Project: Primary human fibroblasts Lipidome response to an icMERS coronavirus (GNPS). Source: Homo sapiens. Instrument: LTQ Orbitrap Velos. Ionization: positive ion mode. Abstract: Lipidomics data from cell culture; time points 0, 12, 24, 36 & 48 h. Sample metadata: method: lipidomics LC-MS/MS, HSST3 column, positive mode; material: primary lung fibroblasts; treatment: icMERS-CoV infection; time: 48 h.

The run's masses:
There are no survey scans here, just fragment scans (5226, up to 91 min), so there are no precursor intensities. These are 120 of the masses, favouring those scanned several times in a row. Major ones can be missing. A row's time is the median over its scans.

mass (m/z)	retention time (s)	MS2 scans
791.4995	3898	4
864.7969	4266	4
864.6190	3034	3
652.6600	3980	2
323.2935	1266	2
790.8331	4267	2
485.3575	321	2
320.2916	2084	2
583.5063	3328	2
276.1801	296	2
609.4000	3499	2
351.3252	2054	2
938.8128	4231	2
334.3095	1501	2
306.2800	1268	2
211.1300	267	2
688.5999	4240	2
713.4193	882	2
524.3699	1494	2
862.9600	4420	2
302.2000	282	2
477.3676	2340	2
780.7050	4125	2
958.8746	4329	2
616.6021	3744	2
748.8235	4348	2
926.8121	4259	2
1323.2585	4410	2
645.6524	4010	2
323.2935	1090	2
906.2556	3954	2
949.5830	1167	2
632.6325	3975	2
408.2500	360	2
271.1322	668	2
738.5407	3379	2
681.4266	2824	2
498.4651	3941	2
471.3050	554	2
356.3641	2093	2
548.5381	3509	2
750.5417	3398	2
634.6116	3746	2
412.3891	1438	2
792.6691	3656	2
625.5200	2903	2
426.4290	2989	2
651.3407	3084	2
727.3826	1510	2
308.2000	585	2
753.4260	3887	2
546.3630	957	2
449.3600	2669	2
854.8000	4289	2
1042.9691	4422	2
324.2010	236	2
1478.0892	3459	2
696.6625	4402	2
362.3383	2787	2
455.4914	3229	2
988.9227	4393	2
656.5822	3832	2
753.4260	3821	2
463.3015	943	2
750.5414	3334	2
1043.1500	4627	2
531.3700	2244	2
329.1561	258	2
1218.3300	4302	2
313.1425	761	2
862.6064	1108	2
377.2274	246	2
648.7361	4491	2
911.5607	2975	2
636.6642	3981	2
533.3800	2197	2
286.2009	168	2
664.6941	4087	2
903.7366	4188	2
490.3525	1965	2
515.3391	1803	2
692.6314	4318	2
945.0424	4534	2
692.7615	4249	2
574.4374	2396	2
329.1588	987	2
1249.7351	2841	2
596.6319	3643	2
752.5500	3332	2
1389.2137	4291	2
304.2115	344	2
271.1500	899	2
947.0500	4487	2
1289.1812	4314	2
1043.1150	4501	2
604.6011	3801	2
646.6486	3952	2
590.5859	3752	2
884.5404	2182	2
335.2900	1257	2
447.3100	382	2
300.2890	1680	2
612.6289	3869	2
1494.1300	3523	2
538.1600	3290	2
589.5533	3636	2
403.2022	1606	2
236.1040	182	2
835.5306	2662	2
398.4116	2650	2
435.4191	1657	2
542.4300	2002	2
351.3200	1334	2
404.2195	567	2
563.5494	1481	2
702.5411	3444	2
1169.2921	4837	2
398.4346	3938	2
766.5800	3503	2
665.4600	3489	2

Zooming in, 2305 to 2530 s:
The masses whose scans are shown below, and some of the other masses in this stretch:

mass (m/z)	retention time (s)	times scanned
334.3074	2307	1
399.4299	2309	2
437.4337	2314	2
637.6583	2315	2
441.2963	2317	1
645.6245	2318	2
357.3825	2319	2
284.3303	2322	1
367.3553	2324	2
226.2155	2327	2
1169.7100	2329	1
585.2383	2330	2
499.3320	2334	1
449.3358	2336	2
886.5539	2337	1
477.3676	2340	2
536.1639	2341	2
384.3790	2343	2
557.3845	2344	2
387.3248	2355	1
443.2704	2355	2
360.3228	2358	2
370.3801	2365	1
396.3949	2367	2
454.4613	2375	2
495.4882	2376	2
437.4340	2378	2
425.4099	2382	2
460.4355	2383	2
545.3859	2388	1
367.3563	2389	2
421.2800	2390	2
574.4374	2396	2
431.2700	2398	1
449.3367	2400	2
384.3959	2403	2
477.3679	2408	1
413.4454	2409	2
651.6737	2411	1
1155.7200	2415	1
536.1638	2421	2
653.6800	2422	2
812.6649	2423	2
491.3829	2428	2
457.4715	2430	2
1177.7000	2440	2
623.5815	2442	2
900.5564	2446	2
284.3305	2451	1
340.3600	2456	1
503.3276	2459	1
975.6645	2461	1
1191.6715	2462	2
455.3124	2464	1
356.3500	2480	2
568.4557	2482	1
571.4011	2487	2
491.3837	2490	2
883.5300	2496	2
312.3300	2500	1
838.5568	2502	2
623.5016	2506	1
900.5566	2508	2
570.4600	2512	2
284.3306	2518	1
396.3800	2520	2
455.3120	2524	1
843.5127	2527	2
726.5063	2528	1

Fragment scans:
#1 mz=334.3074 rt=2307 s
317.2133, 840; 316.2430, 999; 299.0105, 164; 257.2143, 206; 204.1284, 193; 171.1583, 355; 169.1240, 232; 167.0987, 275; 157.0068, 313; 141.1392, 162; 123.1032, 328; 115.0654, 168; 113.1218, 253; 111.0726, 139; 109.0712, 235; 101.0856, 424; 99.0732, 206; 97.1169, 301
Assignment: No confident match or formula.

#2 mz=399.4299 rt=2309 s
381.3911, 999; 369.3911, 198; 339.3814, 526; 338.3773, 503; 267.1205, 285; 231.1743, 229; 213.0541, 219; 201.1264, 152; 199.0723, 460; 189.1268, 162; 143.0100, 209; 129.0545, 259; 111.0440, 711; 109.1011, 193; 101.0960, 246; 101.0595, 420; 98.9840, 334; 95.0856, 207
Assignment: By mass alone: 109.1011 C8H13+, 95.0856 C7H11+.

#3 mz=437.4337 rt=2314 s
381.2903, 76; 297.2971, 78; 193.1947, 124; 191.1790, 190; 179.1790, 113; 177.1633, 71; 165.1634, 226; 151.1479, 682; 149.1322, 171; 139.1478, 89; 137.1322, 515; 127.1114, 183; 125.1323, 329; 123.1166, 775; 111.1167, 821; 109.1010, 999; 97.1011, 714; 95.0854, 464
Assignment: Ion C29H57O2+, likely [M+H]+ of C29H56O2; structure open. Confidence 0.86.
Peak formulas, by exact mass: 95.0854 C7H11+; 97.1011 C7H13+; 109.1010 C8H13+; 111.1167 C8H15+; 123.1166 C9H15+; 125.1323 C9H17+; 127.1114 C8H15O+; 137.1322 C10H17+; 139.1478 C10H19+; 149.1322 C11H17+; 151.1479 C11H19+; 165.1634 C12H21+; 177.1633 C13H21+; 179.1790 C13H23+; 191.1790 C14H23+; 193.1947 C14H25+

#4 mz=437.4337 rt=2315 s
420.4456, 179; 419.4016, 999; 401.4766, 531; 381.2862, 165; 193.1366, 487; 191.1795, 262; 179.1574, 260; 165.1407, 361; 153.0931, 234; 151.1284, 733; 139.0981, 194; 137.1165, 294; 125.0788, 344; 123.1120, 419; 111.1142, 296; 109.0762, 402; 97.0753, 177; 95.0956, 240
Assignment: Ion formula C29H57O2+; adduct and structure open. A better scan would help confirm this. Some main peaks are unassigned, so the spectrum may be mixed.

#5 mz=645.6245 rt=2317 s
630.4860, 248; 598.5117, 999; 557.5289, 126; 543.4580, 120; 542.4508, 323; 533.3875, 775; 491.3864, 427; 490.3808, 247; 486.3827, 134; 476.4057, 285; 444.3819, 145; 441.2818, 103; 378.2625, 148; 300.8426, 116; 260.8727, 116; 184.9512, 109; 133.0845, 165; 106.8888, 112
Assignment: Ion formula probably C40H82N2NaO2+. This ion alone may not settle the call.

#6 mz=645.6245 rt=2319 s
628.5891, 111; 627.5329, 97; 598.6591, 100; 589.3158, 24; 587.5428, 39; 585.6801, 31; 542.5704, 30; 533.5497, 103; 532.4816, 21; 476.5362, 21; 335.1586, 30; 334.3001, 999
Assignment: Ion formula C40H82N2NaO2+; adduct and structure open. This ion alone may not settle the call.

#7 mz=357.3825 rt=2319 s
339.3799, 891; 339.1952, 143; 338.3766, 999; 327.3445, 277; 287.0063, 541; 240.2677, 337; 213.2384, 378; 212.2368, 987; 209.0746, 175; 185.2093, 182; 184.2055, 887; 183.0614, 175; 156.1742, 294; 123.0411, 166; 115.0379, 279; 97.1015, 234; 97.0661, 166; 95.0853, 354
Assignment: By mass alone: 156.1742 C10H22N+, 115.0379 C5H7O3+, 97.1015 C7H13+, 95.0853 C7H11+.

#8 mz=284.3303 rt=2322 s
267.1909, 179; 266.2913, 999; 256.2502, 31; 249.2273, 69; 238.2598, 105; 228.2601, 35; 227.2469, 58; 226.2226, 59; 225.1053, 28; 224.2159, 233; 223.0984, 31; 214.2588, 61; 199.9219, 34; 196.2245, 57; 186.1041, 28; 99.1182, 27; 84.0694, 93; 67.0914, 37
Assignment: Ion formula probably C19H42N+. Some main peaks are unassigned, so the spectrum may be mixed.

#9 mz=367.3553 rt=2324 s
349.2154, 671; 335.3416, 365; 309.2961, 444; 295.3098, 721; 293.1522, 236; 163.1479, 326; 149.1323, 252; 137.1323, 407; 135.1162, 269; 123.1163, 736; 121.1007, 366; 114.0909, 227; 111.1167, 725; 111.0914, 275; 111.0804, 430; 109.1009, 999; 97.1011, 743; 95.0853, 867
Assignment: By mass alone: 163.1479 C12H19+, 149.1323 C11H17+, 137.1323 C10H17+, 135.1162 C10H15+, 123.1163 C9H15+, 121.1007 C9H13+, 111.1167 C8H15+, 111.0914 C6H11N2+, 111.0804 C7H11O+, 109.1009 C8H13+, 97.1011 C7H13+, 95.0853 C7H11+.

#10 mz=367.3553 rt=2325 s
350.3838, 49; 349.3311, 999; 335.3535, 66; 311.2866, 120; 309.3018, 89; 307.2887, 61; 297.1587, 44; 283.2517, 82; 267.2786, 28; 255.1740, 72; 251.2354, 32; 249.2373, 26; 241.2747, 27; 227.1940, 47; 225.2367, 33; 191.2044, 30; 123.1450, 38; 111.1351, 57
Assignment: Ion formula C24H47O2+; adduct and structure open. A better scan would help confirm this. Some main peaks are unassigned, so the spectrum may be mixed.

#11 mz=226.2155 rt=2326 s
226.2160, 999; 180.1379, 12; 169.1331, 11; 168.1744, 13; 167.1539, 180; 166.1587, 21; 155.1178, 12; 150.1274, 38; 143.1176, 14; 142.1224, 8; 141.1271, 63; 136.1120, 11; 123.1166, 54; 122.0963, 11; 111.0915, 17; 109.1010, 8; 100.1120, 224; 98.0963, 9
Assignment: Ion formula probably C14H28NO+. This spectrum alone may not be enough to confirm it. Confidence 0.84.
Peak formulas, by exact mass: 100.1120 C6H14N+; 122.0963 C8H12N+; 123.1166 C9H15+; 141.1271 C9H17O+ (C5H11N lost); 166.1587 C11H20N+ (C3H8O lost); 168.1744 C11H22N+ (C3H6O lost); 226.2160 precursor

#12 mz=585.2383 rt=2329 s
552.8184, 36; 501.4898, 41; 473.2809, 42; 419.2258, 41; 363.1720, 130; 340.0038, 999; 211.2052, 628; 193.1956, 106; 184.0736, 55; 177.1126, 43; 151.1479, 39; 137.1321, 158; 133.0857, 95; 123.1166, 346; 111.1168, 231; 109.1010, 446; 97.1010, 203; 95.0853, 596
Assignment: By mass alone: 137.1321 C10H17+, 123.1166 C9H15+, 111.1168 C8H15+, 109.1010 C8H13+, 97.1010 C7H13+, 95.0853 C7H11+.

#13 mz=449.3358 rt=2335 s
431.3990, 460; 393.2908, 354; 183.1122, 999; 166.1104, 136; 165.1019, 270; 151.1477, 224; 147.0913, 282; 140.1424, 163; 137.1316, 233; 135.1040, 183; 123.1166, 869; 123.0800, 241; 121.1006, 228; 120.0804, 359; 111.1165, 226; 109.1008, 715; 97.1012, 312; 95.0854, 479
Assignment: Candidate ion formulas, none certain: C26H45N2O4+ 0.67. The first would be C26H44N2O4 as [M+H]+. Assuming C26H45N2O4+: assigned product ions: 183.1122 C9H15N2O2+, 165.1019 C9H13N2O+, 151.1477 C11H19+, 147.0913 C9H11N2+, 140.1424 C9H18N+, 137.1316 C10H17+, 123.1166 C9H15+, 123.0800 C8H11O+, 121.1006 C9H13+, 120.0804 C8H10N+, 111.1165 C8H15+, 109.1008 C8H13+, 97.1012 C7H13+, 95.0854 C7H11+.

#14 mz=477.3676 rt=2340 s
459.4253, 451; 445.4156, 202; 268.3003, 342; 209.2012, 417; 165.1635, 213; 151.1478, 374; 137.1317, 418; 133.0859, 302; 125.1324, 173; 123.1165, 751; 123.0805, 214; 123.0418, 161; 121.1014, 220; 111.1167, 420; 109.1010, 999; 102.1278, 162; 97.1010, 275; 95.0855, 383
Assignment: By mass alone: 165.1635 C12H21+, 151.1478 C11H19+, 137.1317 C10H17+, 133.0859 C6H13O3+, 125.1324 C9H17+, 123.1165 C9H15+, 123.0805 C8H11O+, 121.1014 C9H13+, 111.1167 C8H15+, 109.1010 C8H13+, 102.1278 C6H16N+, 97.1010 C7H13+, 95.0855 C7H11+.

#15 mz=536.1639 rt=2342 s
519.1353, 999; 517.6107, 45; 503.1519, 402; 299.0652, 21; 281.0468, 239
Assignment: Reads as siloxane background ion. A better scan would help confirm this. Confidence 0.93.

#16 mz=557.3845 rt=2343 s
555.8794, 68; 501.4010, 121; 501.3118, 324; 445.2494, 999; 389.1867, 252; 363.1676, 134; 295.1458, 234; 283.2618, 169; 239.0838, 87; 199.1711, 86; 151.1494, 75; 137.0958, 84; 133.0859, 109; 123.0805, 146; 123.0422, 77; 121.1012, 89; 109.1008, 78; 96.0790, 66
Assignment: By mass alone: 133.0859 C6H13O3+, 123.0805 C8H11O+, 121.1012 C9H13+, 109.1008 C8H13+.

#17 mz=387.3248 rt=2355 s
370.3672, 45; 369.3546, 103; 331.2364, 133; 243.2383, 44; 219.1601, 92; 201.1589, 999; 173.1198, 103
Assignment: Ion formula probably C24H44NaO2+. This ion alone may not settle the call. Some main peaks are unassigned, so the spectrum may be mixed.

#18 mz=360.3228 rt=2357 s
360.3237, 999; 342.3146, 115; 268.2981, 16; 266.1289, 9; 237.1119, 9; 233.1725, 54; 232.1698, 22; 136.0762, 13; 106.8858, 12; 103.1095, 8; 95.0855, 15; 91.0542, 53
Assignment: By mass alone: 136.0762 C8H10NO+, 95.0855 C7H11+, 91.0542 C7H7+.

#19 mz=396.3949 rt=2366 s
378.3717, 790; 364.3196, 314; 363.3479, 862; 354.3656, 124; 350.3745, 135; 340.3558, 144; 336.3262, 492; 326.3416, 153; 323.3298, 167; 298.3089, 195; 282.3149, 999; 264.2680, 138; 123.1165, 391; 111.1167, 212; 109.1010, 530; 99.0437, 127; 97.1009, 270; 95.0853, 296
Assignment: By mass alone: 123.1165 C9H15+, 111.1167 C8H15+, 109.1010 C8H13+, 97.1009 C7H13+, 95.0853 C7H11+.

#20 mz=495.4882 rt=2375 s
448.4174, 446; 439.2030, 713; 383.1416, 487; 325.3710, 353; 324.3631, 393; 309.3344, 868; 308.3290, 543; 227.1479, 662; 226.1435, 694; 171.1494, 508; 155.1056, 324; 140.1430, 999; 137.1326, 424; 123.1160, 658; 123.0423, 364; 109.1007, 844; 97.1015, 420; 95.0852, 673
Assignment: By mass alone: 171.1494 C9H19N2O+, 140.1430 C9H18N+, 137.1326 C10H17+, 123.1160 C9H15+, 109.1007 C8H13+, 97.1015 C7H13+, 95.0852 C7H11+.

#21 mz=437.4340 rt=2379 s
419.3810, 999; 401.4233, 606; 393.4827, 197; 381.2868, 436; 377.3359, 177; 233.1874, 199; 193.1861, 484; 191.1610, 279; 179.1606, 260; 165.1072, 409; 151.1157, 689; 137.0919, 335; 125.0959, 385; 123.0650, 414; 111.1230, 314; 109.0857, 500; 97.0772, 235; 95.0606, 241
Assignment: Ion formula probably C29H57O2+. A better scan would help confirm this. Some main peaks are unassigned, so the spectrum may be mixed.

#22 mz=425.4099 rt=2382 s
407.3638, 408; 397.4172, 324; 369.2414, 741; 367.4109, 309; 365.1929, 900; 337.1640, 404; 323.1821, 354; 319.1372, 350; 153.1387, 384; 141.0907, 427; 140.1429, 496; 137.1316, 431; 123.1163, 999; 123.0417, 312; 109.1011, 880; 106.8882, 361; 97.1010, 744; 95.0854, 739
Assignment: Neutral losses: CO to 397.4172. By mass alone: 153.1387 C9H17N2+, 140.1429 C9H18N+, 137.1316 C10H17+, 123.1163 C9H15+, 109.1011 C8H13+, 97.1010 C7H13+, 95.0854 C7H11+.

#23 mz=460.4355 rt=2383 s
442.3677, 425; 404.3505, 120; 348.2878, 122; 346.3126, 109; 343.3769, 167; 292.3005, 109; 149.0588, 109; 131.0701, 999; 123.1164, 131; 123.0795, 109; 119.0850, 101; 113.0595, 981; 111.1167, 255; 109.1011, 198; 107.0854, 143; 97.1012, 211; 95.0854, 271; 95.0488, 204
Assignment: By mass alone: 123.1164 C9H15+, 119.0850 C9H11+, 111.1167 C8H15+, 109.1011 C8H13+, 107.0854 C8H11+, 97.1012 C7H13+, 95.0854 C7H11+.

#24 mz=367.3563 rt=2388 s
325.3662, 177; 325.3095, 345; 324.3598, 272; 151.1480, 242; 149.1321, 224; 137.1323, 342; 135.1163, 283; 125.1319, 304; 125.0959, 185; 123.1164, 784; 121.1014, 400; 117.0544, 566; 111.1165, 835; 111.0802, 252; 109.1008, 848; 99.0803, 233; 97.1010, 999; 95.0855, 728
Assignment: A weak lead: FA 24:1, C24H46O2, [M+H]+. Confidence 0.51.
Peak formulas, by exact mass: 95.0855 C7H11+; 97.1010 C7H13+; 99.0803 C6H11O+; 109.1008 C8H13+; 111.0802 C7H11O+; 111.1165 C8H15+; 121.1014 C9H13+; 123.1164 C9H15+; 125.0959 C8H13O+; 125.1319 C9H17+; 135.1163 C10H15+; 137.1323 C10H17+; 149.1321 C11H17+; 151.1480 C11H19+; 325.3095 C21H41O2+ (C3H6 lost)

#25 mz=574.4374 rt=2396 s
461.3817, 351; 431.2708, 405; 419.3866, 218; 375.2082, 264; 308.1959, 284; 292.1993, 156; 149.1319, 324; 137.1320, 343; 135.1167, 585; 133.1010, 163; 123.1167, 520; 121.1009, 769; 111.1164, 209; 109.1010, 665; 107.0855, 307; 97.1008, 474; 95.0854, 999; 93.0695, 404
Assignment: By mass alone: 149.1319 C11H17+, 137.1320 C10H17+, 135.1167 C10H15+, 133.1010 C10H13+, 123.1167 C9H15+, 121.1009 C9H13+, 111.1164 C8H15+, 109.1010 C8H13+, 107.0855 C8H11+, 97.1008 C7H13+, 95.0854 C7H11+, 93.0695 C7H9+.

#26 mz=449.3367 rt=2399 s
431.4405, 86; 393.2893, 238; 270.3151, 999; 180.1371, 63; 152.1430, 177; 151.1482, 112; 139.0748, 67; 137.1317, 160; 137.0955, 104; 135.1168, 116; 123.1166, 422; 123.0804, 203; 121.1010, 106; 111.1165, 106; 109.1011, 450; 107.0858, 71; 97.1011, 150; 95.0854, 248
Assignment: Candidate ion formulas, none certain: C26H45N2O4+ 0.64. The first would be C26H44N2O4 as [M+H]+. Assuming C26H45N2O4+: assigned ions: 270.3151 C18H40N+, 180.1371 C11H18NO+, 152.1430 C10H18N+, 151.1482 C11H19+, 139.0748 C8H11O2+, 137.1317 C10H17+, 137.0955 C9H13O+, 135.1168 C10H15+, 123.1166 C9H15+, 123.0804 C8H11O+, 121.1010 C9H13+, 111.1165 C8H15+, 109.1011 C8H13+, 107.0858 C8H11+, 97.1011 C7H13+, 95.0854 C7H11+.

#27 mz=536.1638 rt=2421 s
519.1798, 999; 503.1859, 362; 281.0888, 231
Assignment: Reads as siloxane background ion. A better scan would help confirm this. Confidence 0.93.

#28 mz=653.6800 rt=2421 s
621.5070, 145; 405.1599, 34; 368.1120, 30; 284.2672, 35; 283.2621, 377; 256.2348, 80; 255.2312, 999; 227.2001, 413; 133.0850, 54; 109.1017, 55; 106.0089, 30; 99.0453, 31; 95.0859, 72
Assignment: Candidate ion formulas, none certain: C43H89O3+ 0.82. The first would be C43H88O3 as [M+H]+. Assuming C43H89O3+: assigned ions: 283.2621 C18H35O2+, 255.2312 C16H31O2+, 227.2001 C14H27O2+, 109.1017 C8H13+, 95.0859 C7H11+.

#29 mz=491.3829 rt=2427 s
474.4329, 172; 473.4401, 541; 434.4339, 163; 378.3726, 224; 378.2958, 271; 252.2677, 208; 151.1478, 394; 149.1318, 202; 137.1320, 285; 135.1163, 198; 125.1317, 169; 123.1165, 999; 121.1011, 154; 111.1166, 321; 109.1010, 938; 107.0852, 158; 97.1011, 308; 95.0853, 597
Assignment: By mass alone: 151.1478 C11H19+, 149.1318 C11H17+, 137.1320 C10H17+, 135.1163 C10H15+, 125.1317 C9H17+, 123.1165 C9H15+, 121.1011 C9H13+, 111.1166 C8H15+, 109.1010 C8H13+, 107.0852 C8H11+, 97.1011 C7H13+, 95.0853 C7H11+. Candidate ion formulas, none certain: C29H51N2O4+ 0.43.

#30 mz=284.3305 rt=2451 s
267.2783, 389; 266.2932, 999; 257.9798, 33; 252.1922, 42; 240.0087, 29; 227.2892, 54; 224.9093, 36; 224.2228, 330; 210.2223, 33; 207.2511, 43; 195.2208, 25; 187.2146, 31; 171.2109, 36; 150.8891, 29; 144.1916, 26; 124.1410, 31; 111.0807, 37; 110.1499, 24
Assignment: Ion formula probably C19H42N+. Some main peaks are unassigned, so the spectrum may be mixed.

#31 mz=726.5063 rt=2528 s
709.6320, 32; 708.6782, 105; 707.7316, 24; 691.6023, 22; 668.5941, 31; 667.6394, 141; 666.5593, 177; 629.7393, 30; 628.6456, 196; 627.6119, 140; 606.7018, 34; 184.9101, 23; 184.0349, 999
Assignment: Ion formula probably C40H73NO8P+. A better scan would help confirm this.

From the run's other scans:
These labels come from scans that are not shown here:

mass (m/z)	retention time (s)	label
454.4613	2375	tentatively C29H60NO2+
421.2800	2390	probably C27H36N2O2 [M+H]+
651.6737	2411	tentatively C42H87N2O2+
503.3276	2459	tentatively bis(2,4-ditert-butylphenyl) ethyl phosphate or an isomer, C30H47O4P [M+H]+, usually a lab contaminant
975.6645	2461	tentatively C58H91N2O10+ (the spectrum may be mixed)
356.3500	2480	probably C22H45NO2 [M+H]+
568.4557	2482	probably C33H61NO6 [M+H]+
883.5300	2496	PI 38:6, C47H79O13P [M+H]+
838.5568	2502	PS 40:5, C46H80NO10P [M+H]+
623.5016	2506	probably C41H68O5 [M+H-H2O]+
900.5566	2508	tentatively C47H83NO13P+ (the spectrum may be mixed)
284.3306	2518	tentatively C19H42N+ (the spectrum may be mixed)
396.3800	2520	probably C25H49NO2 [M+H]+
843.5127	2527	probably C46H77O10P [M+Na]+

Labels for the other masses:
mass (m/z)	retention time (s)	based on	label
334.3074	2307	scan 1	no label
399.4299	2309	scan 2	no label
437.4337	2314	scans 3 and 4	probably C29H56O2 [M+H]+
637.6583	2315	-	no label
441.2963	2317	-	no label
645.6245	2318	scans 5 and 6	tentatively C40H82N2NaO2+
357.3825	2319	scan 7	no label
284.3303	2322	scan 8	tentatively C19H42N+ (the spectrum may be mixed)
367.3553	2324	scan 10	probably C24H47O2+ (the spectrum may be mixed)
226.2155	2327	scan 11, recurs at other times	tentatively C14H28NO+ (perhaps background, or a peak's tail)
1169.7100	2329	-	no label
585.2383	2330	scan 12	no label
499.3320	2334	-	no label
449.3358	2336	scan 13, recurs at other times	no label (perhaps background, or a peak's tail)
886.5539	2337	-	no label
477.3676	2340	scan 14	no label
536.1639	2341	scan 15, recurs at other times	probably a siloxane background ion (perhaps background, or a peak's tail)
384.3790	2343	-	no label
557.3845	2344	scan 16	no label
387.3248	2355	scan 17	tentatively C24H44NaO2+ (the spectrum may be mixed)
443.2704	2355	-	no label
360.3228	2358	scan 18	no label
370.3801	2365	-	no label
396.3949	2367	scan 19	no label
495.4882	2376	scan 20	no label
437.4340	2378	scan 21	tentatively C29H57O2+ (the spectrum may be mixed)
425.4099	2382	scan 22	no label
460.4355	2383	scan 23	no label
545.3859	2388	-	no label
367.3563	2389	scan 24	tentatively FA 24:1, C24H46O2 [M+H]+
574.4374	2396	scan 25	no label
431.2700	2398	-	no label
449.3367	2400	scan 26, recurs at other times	no label (perhaps background, or a peak's tail)
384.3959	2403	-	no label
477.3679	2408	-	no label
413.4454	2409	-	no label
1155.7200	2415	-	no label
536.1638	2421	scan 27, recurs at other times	probably a siloxane background ion (perhaps background, or a peak's tail)
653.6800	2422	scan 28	no label
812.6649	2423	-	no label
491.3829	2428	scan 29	no label
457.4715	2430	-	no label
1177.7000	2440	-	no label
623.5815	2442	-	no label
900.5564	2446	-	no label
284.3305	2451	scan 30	tentatively C19H42N+ (the spectrum may be mixed)
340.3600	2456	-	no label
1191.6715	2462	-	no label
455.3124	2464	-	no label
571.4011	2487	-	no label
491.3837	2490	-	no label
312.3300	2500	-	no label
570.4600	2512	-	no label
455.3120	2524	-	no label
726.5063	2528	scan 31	tentatively C40H73NO8P+